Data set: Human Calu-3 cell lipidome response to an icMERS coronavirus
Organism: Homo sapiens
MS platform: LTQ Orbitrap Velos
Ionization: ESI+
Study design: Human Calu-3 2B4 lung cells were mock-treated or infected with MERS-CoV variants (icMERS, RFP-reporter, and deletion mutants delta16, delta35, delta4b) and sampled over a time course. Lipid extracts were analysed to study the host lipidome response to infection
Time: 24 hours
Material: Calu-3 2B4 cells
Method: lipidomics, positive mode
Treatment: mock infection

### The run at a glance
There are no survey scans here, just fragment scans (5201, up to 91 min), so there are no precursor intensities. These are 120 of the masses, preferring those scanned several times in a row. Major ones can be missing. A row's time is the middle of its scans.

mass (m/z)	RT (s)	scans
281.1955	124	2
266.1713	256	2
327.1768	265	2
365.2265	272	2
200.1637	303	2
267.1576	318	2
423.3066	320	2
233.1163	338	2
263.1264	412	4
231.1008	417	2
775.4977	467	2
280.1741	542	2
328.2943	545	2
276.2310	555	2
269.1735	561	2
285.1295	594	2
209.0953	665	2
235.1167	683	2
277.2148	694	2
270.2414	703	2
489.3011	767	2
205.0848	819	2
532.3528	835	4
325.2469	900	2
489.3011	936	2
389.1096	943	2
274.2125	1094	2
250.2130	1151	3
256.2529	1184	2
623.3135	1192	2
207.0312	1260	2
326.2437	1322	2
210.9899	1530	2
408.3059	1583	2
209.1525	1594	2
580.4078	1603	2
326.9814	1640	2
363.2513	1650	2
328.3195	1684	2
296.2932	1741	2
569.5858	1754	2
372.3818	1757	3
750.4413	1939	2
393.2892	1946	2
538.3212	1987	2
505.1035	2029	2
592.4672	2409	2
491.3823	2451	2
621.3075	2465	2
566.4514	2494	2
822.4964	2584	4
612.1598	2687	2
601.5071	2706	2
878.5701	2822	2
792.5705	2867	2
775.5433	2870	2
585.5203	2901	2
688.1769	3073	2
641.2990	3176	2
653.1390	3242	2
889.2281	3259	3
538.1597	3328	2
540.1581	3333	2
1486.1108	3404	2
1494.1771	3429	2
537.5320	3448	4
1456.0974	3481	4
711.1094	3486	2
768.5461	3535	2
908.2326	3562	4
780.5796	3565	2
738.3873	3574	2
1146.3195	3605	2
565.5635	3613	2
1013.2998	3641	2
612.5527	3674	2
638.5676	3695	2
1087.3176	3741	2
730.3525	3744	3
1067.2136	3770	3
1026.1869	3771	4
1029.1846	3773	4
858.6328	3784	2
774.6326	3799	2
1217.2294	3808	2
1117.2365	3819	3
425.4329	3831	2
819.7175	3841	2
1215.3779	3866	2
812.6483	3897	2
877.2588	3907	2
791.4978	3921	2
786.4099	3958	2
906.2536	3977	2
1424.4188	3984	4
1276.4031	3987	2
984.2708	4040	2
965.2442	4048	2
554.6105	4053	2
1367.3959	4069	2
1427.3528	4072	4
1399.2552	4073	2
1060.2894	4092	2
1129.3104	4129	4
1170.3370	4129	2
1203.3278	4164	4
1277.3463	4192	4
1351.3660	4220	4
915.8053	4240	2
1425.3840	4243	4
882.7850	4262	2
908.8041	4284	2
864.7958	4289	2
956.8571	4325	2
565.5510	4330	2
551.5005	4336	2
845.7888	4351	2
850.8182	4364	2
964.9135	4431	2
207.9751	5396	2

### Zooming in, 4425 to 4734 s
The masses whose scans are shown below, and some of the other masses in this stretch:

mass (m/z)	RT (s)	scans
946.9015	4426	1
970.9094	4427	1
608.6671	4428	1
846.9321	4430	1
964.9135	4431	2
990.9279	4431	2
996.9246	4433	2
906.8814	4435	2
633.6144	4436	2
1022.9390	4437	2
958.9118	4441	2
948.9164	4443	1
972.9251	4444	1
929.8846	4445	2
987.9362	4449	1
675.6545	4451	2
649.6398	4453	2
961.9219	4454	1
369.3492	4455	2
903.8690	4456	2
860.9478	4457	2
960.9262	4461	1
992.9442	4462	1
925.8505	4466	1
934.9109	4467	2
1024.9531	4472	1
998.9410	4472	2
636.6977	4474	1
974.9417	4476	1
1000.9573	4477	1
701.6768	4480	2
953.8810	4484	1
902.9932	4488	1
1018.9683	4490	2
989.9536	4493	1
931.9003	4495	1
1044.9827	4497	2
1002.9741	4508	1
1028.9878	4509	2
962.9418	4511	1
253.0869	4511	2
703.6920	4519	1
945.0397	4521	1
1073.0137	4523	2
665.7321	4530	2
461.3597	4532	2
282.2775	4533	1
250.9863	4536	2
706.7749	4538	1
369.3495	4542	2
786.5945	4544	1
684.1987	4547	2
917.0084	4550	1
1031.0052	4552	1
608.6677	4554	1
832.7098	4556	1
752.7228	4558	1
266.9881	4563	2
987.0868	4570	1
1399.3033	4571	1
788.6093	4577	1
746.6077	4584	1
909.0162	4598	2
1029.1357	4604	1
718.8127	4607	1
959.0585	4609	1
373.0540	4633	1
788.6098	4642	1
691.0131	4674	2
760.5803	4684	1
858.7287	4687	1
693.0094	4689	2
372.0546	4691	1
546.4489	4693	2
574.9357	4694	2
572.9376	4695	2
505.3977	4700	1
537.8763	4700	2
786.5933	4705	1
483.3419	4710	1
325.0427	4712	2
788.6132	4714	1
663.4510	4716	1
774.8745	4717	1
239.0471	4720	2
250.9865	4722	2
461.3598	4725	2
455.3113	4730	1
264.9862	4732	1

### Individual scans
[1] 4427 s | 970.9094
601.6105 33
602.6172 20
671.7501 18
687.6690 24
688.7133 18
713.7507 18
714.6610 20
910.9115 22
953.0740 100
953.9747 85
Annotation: Best ion formula, uncertain: C63H120NO5+. A better scan would help confirm this.

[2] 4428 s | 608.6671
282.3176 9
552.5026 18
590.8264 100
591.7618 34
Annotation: Best ion formula, uncertain: C41H86NO+.

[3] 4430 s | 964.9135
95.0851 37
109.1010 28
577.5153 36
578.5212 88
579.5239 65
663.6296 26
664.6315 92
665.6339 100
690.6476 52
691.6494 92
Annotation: By mass alone: 109.1010 C8H13+, 95.0851 C7H11+.

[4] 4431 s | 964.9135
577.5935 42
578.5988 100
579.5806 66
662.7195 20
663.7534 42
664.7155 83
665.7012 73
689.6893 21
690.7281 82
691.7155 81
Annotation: Best ion formula, uncertain: C61H120NO6+. The selected precursor is its M+2 isotope peak.

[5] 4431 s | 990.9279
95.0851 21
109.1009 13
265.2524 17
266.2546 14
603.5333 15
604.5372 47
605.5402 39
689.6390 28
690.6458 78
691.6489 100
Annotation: By mass alone: 109.1009 C8H13+, 95.0851 C7H11+.

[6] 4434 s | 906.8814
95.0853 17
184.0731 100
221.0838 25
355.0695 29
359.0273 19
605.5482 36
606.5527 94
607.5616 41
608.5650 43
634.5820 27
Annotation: By mass alone: 95.0853 C7H11+.

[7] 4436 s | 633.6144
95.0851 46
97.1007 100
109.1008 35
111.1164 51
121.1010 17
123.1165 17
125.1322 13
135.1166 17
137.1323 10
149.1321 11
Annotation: Candidate ion formulas, none certain: C42H81O3+ 0.87. The first would be C42H80O3 as [M+H]+. Under C42H81O3+: fragment formulas: 149.1321 C11H17+, 137.1323 C10H17+, 135.1166 C10H15+, 125.1322 C9H17+, 123.1165 C9H15+, 121.1010 C9H13+, 111.1164 C8H15+, 109.1008 C8H13+, 97.1007 C7H13+, 95.0851 C7H11+.

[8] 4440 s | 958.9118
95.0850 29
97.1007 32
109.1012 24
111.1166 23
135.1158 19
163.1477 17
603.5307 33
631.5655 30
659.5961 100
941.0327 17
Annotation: Best ion formula, uncertain: C62H120NO5+. A better scan would help confirm this.
Peak assignments: 659.5961 C43H79O4+ | 631.5655 C41H75O4+ | 163.1477 C12H19+ | 135.1158 C10H15+ | 111.1166 C8H15+ | 109.1012 C8H13+ | 97.1007 C7H13+ | 95.0850 C7H11+

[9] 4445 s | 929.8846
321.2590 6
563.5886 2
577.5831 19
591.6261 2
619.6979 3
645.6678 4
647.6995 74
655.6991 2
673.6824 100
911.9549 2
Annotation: Best ion formula, uncertain: C61H117O5+.
Peak assignments: 673.6824 C46H89O2+

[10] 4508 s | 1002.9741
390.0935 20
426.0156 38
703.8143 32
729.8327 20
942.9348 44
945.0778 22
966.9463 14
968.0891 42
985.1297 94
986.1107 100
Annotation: Best ion formula, uncertain: C65H128NO5+. A better scan would help confirm this.

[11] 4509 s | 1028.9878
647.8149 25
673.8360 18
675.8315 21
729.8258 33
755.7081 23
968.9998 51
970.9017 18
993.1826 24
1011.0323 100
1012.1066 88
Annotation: Best ion formula, uncertain: C67H130NO5+. A better scan would help confirm this.

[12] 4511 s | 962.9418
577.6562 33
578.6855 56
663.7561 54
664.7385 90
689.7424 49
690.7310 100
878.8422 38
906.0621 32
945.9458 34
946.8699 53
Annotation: Best ion formula, uncertain: C62H124NO5+. A better scan would help confirm this.

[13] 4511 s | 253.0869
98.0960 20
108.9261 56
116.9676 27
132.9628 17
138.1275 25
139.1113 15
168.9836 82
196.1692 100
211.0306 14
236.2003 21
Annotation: No annotation.

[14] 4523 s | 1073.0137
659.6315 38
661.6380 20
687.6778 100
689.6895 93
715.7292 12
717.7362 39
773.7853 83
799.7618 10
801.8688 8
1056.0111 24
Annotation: Best ion formula, uncertain: C69H134NO6+. A better scan would help confirm this.

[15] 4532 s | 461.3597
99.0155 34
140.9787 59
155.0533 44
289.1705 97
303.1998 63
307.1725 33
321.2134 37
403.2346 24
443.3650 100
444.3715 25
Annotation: Best ion formula, uncertain: C29H49O4+. A better scan would help confirm this. Some main peaks are unassigned, so the spectrum may be mixed.

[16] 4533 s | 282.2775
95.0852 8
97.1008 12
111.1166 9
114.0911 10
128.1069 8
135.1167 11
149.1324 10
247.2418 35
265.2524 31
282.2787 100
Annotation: A weak lead: FA 18:1 amide, C18H35NO, [M+H]+.
Peak assignments: 282.2787 C18H36NO+ (precursor) | 265.2524 C18H33O+ (loss of NH3) | 247.2418 C18H31+ (loss of H2O + NH3) | 149.1324 C11H17+ | 135.1167 C10H15+ | 128.1069 C7H14NO+ | 114.0911 C6H12NO+ | 111.1166 C8H15+ | 97.1008 C7H13+ | 95.0852 C7H11+

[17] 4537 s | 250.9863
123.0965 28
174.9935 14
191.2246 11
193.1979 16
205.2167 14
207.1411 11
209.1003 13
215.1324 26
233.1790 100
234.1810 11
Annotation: Reads as inorganic or metal-containing ion. A better scan would help confirm this.

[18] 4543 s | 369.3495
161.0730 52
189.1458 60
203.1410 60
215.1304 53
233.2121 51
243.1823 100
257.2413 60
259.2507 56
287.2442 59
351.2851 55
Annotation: The ion is C27H45+. A better scan would help confirm this. Some main peaks are unassigned, so the spectrum may be mixed.

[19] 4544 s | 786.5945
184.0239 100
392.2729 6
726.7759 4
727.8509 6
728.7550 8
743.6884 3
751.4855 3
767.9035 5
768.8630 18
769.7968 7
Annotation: Best ion formula, uncertain: C44H85NO8P+. Class: Glycerophospholipids. A better scan would help confirm this.
Peak assignments: 184.0239 C7H6NO5+

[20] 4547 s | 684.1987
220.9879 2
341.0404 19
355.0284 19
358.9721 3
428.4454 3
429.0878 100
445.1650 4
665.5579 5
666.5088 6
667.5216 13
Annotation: Reads as siloxane background ion. A better scan would help confirm this.

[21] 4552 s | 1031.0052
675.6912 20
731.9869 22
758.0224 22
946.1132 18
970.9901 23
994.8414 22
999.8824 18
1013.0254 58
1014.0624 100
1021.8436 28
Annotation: Best ion formula, uncertain: C67H132NO5+.

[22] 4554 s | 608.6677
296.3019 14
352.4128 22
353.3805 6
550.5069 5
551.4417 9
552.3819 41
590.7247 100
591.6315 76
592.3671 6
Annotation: Reads as inorganic or metal-containing ion.

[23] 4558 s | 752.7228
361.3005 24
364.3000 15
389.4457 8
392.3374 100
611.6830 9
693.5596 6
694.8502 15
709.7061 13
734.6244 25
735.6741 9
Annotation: Best ion formula, uncertain: C51H94NO2+. Some main peaks are unassigned, so the spectrum may be mixed.

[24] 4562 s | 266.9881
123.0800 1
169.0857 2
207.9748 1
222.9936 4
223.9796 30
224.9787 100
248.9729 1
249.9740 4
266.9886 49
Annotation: Reads as inorganic or metal-containing ion.

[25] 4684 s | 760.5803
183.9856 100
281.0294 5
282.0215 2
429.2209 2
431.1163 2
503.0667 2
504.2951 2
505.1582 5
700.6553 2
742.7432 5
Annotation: The ion is C42H83NO8P+. A better scan would help confirm this. Some main peaks are unassigned, so the spectrum may be mixed.

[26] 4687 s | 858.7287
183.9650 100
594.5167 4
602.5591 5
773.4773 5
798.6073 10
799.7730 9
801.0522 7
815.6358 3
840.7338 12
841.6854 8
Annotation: Best ion formula, uncertain: C50H101NO7P+. Another ion of the same compound would help confirm this.

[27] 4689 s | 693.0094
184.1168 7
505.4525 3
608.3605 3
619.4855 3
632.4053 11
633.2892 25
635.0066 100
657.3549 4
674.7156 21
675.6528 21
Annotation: Reads as inorganic or metal-containing ion. A better scan would help confirm this.

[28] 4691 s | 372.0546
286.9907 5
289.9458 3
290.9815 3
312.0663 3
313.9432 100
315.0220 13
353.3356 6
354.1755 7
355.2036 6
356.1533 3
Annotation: Reads as inorganic or metal-containing ion. A better scan would help confirm this.

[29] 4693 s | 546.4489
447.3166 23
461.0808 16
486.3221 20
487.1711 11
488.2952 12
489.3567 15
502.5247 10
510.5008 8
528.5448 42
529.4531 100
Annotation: Best ion formula, uncertain: C34H60NO4+. A better scan would help confirm this.

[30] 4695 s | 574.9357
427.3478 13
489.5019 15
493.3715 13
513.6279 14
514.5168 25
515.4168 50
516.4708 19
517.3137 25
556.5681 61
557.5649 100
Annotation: Reads as inorganic or metal-containing ion. A better scan would help confirm this.

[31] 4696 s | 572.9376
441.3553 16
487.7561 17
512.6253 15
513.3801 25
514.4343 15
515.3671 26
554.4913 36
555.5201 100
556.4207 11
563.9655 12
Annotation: Reads as inorganic or metal-containing ion. A better scan would help confirm this.

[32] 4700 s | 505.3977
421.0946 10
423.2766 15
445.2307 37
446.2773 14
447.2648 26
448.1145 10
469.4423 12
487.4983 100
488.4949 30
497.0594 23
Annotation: Best ion formula, uncertain: C30H53N2O4+. A better scan would help confirm this. Some main peaks are unassigned, so the spectrum may be mixed.

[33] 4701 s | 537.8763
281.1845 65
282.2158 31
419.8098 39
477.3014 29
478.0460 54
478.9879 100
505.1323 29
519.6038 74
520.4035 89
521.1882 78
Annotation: Reads as inorganic or metal-containing ion. A better scan would help confirm this.

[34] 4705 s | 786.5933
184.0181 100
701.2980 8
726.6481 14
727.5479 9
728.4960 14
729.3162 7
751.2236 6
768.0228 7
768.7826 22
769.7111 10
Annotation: Best ion formula, uncertain: C44H85NO8P+. A better scan would help confirm this. Some main peaks are unassigned, so the spectrum may be mixed.

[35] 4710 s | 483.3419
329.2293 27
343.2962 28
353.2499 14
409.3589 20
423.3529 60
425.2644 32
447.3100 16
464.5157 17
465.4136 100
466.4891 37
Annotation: Best ion formula, uncertain: C29H48NaO4+. Another ion of the same compound would help confirm this.

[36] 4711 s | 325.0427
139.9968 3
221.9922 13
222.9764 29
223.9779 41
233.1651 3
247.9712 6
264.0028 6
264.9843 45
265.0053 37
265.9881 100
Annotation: Reads as calcium adduct ion (CaC16H15NO2S+).

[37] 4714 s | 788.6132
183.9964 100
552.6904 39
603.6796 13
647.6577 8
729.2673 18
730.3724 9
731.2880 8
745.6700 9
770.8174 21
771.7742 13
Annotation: Best ion formula, uncertain: C44H87NO8P+. A better scan would help confirm this.

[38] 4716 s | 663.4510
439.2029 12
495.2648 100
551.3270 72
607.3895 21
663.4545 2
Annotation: Tentatively Tris(2,4-di-tert-butylphenyl)phosphate, CC(C)(C)c1ccc(OP(=O)(Oc2ccc(C(C)(C)C)cc2C(C)(C)C)Oc2ccc(C(C)(C)C)cc2C(C)(C)C)c(C(C)(C)C)c1 (C42H63O4P, [M+H]+). Class: Organic phosphoric acids and derivatives.
Candidates for C42H63O4P [M+H]+, with the chance of each: 0.54 Tris(2,4-di-tert-butylphenyl)phosphate, CC(C)(C)c1ccc(OP(=O)(Oc2ccc(C(C)(C)C)cc2C(C)(C)C)Oc2ccc(C(C)(C)C)cc2C(C)(C)C)c(C(C)(C)C)c1 | 0.04 tris(3,5-ditert-butylphenyl) phosphate, CC(C)(C)c1cc(OP(=O)(Oc2cc(C(C)(C)C)cc(C(C)(C)C)c2)Oc2cc(C(C)(C)C)cc(C(C)(C)C)c2)cc(C(C)(C)C)c1 | 0.42 none of these
Peak assignments: 663.4545 C42H64O4P+ (precursor) | 607.3895 C38H56O4P+ (loss of C4H8) | 551.3270 C34H48O4P+ | 495.2648 C30H40O4P+ | 439.2029 C26H32O4P+

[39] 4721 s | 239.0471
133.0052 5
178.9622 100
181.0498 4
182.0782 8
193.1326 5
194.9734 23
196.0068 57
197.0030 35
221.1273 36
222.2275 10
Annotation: Reads as inorganic or metal-containing ion. A better scan would help confirm this.

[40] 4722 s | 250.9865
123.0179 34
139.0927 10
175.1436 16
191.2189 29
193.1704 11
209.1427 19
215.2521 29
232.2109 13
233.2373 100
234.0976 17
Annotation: Reads as inorganic or metal-containing ion. A better scan would help confirm this.

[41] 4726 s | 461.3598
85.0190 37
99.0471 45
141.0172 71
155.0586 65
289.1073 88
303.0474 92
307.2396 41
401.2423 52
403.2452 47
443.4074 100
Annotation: Best ion formula, uncertain: C29H49O4+. A better scan would help confirm this. Some main peaks are unassigned, so the spectrum may be mixed.

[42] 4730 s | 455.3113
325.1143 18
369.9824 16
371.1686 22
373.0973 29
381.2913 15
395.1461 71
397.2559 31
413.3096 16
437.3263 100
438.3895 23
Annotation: Best ion formula, uncertain: C27H44NaO4+. Another ion of the same compound would help confirm this.

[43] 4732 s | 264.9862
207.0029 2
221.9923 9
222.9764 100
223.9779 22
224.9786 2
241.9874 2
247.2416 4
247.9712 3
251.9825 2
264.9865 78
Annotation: Neutral losses: C2H2O to 222.9764. Candidate ion formulas, none certain: C4H11O9P2+ 0.13.

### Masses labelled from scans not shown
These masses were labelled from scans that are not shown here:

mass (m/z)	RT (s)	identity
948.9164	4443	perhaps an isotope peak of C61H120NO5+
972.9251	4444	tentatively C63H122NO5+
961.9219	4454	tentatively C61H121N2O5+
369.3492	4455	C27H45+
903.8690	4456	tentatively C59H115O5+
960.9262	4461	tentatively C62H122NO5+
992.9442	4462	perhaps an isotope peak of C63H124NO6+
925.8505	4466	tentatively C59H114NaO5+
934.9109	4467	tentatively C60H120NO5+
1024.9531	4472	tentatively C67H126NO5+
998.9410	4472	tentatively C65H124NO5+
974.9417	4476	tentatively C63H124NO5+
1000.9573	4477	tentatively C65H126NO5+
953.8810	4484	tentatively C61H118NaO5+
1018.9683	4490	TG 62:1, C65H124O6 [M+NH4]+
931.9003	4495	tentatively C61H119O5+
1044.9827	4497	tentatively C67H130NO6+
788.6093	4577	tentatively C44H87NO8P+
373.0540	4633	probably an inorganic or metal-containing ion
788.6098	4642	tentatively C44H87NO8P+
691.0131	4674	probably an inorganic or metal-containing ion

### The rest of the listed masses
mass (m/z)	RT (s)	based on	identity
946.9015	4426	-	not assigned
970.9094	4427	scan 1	tentatively C63H120NO5+
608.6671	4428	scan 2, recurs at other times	tentatively C41H86NO+ (perhaps background, or a peak's tail)
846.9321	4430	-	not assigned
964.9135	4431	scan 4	perhaps an isotope peak of C61H120NO6+
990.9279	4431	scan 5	not assigned
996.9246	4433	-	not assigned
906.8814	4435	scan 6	not assigned
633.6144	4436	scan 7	not assigned
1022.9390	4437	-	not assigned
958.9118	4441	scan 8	tentatively C62H120NO5+
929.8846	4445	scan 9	tentatively C61H117O5+
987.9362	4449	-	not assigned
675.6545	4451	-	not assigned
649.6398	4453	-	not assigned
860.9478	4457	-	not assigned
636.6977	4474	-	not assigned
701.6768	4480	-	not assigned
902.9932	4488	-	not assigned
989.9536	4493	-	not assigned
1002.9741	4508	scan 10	tentatively C65H128NO5+
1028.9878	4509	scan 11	tentatively C67H130NO5+
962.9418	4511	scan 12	tentatively C62H124NO5+
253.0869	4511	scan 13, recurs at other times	not assigned (perhaps background, or a peak's tail)
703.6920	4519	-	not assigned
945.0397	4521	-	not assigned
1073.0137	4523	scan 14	tentatively C69H134NO6+
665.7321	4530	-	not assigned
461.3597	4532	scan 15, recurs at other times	tentatively C29H49O4+ (the spectrum may be mixed) (perhaps background, or a peak's tail)
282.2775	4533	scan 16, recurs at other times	tentatively FA 18:1 amide, C18H35NO [M+H]+, usually a lab contaminant (perhaps background, or a peak's tail)
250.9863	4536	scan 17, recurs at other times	probably an inorganic or metal-containing ion (perhaps background, or a peak's tail)
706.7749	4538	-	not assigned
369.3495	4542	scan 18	probably C27H45+ (the spectrum may be mixed)
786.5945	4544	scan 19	tentatively C44H85NO8P+
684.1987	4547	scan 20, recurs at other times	probably a siloxane background ion (perhaps background, or a peak's tail)
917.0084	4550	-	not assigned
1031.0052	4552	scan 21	tentatively C67H132NO5+
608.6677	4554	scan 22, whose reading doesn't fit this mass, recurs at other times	not assigned (perhaps background, or a peak's tail)
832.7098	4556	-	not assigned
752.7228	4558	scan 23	tentatively C51H94NO2+ (the spectrum may be mixed)
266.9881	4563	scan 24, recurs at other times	probably an inorganic or metal-containing ion (perhaps background, or a peak's tail)
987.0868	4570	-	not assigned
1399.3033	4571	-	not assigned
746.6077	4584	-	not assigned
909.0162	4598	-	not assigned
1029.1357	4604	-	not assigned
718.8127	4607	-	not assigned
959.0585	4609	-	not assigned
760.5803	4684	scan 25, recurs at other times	probably C42H83NO8P+ (the spectrum may be mixed) (perhaps background, or a peak's tail)
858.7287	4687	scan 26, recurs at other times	tentatively C50H101NO7P+ (perhaps background, or a peak's tail)
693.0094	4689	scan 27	probably an inorganic or metal-containing ion
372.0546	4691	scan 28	probably an inorganic or metal-containing ion
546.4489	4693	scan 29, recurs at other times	tentatively C34H60NO4+ (perhaps background, or a peak's tail)
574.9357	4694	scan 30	probably an inorganic or metal-containing ion
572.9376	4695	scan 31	probably an inorganic or metal-containing ion
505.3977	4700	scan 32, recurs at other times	tentatively C30H53N2O4+ (the spectrum may be mixed) (perhaps background, or a peak's tail)
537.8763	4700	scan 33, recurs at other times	probably an inorganic or metal-containing ion (perhaps background, or a peak's tail)
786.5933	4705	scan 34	tentatively C44H85NO8P+ (the spectrum may be mixed)
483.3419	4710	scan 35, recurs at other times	tentatively C29H48NaO4+ (perhaps background, or a peak's tail)
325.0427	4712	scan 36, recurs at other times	probably a calcium adduct ion (perhaps background, or a peak's tail)
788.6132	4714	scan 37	tentatively C44H87NO8P+
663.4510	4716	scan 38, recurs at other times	tentatively Tris(2,4-di-tert-butylphenyl)phosphate, C42H63O4P [M+H]+, usually a lab contaminant (perhaps background, or a peak's tail)
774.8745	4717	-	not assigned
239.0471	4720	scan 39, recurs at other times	probably an inorganic or metal-containing ion (perhaps background, or a peak's tail)
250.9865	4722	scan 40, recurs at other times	probably an inorganic or metal-containing ion (perhaps background, or a peak's tail)
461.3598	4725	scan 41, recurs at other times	tentatively C29H49O4+ (the spectrum may be mixed) (perhaps background, or a peak's tail)
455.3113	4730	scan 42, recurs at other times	tentatively C27H44NaO4+ (perhaps background, or a peak's tail)
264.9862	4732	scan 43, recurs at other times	not assigned (perhaps background, or a peak's tail)